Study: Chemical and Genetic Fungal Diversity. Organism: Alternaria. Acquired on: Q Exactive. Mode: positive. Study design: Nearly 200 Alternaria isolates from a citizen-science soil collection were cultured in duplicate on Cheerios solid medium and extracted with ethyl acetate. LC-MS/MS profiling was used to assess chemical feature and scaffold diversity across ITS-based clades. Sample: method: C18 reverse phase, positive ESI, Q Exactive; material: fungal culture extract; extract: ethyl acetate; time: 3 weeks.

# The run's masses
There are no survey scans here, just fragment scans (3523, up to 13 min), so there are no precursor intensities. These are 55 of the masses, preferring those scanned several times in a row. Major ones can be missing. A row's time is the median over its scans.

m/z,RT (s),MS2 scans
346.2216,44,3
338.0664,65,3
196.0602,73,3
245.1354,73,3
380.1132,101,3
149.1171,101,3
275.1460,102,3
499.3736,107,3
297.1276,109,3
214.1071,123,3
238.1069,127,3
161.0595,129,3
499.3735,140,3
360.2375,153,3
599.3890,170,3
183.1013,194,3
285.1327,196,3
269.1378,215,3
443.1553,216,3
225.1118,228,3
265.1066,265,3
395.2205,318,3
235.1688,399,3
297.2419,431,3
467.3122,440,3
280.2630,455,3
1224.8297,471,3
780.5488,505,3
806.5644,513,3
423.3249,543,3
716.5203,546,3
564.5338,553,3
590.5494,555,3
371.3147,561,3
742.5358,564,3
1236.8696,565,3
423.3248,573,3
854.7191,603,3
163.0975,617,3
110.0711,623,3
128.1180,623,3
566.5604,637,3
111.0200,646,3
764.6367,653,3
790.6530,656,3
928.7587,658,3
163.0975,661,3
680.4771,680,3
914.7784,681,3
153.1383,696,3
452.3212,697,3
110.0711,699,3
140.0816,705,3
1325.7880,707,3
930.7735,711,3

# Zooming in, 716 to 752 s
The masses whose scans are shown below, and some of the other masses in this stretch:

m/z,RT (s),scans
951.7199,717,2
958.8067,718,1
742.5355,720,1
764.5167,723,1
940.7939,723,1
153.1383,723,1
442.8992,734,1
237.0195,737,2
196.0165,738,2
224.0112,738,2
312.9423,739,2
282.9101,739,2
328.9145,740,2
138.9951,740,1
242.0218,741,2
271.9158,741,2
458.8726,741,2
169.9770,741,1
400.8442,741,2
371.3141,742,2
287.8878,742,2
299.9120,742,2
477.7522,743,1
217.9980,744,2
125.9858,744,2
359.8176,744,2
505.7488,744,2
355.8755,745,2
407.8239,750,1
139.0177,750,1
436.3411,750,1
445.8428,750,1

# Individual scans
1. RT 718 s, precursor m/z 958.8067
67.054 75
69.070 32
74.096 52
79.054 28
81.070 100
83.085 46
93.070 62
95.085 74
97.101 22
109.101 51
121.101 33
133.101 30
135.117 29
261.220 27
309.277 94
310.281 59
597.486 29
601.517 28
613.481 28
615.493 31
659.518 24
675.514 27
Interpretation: By mass alone: 135.117 C10H15+, 133.101 C10H13+, 121.101 C9H13+, 109.101 C8H13+, 97.101 C7H13+, 95.085 C7H11+, 93.070 C7H9+, 83.085 C6H11+, 81.070 C6H9+, 79.054 C6H7+, 74.096 C4H12N+, 69.070 C5H9+, 67.054 C5H7+.

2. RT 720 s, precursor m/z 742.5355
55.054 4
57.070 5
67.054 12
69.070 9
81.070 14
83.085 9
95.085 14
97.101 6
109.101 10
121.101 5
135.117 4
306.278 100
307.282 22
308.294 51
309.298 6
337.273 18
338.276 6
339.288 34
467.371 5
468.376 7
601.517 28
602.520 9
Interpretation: [M+H]+ of C41H76NO8P; a weak lead is LNAPE 18:1/N-18:2, CCCCCC=CCC=CCCCCCCCC(=O)NCCOP(=O)(O)OCC(O)COC(=O)CCCCCCCC=CCCCCCCCC or something close to it.
Assigned peaks:
- 601.517 C39H69O4+ loss of C2H8NO4P
- 467.371 C28H51O5+
- 339.288 C21H39O3+
- 337.273 C21H37O3+
- 308.294 C20H38NO+
- 306.278 C20H36NO+
- 135.117 C10H15+
- 121.101 C9H13+
- 109.101 C8H13+
- 97.101 C7H13+
- 95.085 C7H11+
- 83.085 C6H11+
- 81.070 C6H9+
- 69.070 C5H9+
- 67.054 C5H7+
- 57.070 C4H9+

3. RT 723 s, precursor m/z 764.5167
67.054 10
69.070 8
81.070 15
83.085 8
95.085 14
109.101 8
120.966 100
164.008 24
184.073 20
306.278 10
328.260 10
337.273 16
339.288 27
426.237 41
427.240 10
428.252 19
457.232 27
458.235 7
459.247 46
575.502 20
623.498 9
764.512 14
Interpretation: Elutes with scan 2, and together they fit one molecule, C41H76NO8P, as [M+H]+ there and [M+Na]+ here. That would make the ion C41H76NNaO8P+.
Assigned peaks:
- 764.512 C41H76NNaO8P+ precursor
- 623.498 C39H68NaO4+ loss of C2H8NO4P
- 459.247 C21H41NaO7P+
- 457.232 C21H39NaO7P+
- 428.252 C20H40NNaO5P+
- 426.237 C20H38NNaO5P+
- 339.288 C21H39O3+
- 337.273 C21H37O3+
- 328.260 C20H35NNaO+
- 306.278 C20H36NO+
- 164.008 C2H8NNaO4P+
- 109.101 C8H13+
- 95.085 C7H11+
- 83.085 C6H11+
- 81.070 C6H9+
- 69.070 C5H9+
- 67.054 C5H7+

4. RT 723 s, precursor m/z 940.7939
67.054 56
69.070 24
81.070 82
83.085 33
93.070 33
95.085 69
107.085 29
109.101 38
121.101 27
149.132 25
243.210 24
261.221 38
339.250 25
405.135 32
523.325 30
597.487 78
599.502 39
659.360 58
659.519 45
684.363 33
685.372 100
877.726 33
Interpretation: By mass alone: 149.132 C11H17+, 121.101 C9H13+, 109.101 C8H13+, 107.085 C8H11+, 95.085 C7H11+, 93.070 C7H9+, 83.085 C6H11+, 81.070 C6H9+, 69.070 C5H9+, 67.054 C5H7+.

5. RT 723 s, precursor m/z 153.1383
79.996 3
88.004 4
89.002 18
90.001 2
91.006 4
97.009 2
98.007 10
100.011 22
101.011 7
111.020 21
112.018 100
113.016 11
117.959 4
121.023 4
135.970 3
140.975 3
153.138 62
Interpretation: Ion formula C9H17N2+; adduct and structure open. This ion alone may not settle the call. Much of the strong signal is not assigned to this ion.

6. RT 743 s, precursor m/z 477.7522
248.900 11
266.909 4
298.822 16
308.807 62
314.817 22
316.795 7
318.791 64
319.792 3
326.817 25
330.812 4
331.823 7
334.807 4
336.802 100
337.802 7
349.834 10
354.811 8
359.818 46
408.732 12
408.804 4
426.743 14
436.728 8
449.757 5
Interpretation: Likely inorganic or metal-containing ion.

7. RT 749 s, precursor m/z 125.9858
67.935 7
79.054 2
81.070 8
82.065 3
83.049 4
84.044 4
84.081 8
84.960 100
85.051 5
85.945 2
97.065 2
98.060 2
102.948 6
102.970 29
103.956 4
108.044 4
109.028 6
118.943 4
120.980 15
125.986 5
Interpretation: Probably not a sample metabolite as such: calcium adduct ion, CaC3H4NO2+.

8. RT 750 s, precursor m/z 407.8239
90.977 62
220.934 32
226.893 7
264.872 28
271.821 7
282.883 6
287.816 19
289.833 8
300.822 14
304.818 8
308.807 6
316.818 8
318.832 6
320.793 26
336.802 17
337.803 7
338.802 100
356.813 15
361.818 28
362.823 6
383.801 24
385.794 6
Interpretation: Likely inorganic or metal-containing ion.

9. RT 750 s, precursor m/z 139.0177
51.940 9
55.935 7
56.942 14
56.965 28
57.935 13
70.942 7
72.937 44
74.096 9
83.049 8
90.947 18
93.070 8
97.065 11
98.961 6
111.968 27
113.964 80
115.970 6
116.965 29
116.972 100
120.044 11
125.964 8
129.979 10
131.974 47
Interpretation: Likely inorganic or metal-containing ion.

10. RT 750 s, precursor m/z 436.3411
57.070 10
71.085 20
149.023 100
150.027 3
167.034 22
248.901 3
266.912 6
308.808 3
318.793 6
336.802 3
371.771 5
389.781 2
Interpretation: [M+NH4]+ of C26H42O4; a weak lead is Diisononyl phthalate, CC(C)CCCCCCOC(=O)c1ccccc1C(=O)OCCCCCCC(C)C or something close to it. This scan alone may not settle the call.
Assigned peaks:
- 167.034 C8H7O4+
- 149.023 C8H5O3+
- 71.085 C5H11+
- 57.070 C4H9+
Chance of each structure for C26H42O4 [M+NH4]+:
- Diisononyl phthalate, CC(C)CCCCCCOC(=O)c1ccccc1C(=O)OCCCCCCC(C)C, p=23%
- Dinonyl phthalate, CCCCCCCCCOC(=O)c1ccccc1C(=O)OCCCCCCCCC, p=4%
- none of these, p=73%

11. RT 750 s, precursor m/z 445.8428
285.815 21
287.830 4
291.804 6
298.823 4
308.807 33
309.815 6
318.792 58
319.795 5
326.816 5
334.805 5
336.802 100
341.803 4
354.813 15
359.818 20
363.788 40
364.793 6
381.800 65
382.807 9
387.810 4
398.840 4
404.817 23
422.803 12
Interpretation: Likely inorganic or metal-containing ion.

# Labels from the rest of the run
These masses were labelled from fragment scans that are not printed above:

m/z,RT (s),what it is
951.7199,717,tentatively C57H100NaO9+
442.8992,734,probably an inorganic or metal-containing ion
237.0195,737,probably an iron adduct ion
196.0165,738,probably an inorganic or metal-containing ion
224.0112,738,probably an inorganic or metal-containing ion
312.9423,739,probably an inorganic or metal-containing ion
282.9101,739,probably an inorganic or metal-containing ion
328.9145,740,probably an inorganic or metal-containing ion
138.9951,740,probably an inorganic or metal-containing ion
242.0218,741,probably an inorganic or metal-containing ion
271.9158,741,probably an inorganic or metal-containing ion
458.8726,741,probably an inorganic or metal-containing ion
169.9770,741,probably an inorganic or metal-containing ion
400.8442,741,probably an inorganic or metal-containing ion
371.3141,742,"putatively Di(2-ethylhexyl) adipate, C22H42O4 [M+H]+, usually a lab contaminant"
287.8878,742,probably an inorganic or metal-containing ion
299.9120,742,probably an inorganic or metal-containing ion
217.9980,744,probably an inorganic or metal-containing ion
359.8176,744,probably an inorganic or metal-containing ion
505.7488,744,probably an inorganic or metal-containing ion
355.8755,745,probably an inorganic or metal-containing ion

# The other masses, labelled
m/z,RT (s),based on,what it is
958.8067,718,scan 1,unassigned
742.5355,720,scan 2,"tentatively LNAPE 18:1/N-18:2 or an isomer, C41H76NO8P [M+H]+"
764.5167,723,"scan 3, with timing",probably [M+Na]+ of the molecule that gives 742.5355 (tentatively LNAPE 18:1/N-18:2 or an isomer)
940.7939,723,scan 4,unassigned
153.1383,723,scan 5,probably C9H17N2+ (the spectrum may be mixed)
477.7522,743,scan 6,probably an inorganic or metal-containing ion
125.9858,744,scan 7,probably a calcium adduct ion
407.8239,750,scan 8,probably an inorganic or metal-containing ion
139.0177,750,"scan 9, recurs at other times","probably an inorganic or metal-containing ion (perhaps background, or a peak's tail)"
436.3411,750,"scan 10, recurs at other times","tentatively Diisononyl phthalate or an isomer, C26H42O4 [M+NH4]+, usually a lab contaminant (perhaps background, or a peak's tail)"
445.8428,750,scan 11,probably an inorganic or metal-containing ion

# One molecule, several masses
- At 720 s, 2 masses probably come from one molecule, tentatively LNAPE 18:1/N-18:2 or an isomer (C41H76NO8P): 742.5355 [M+H]+ and 764.5167 [M+Na]+.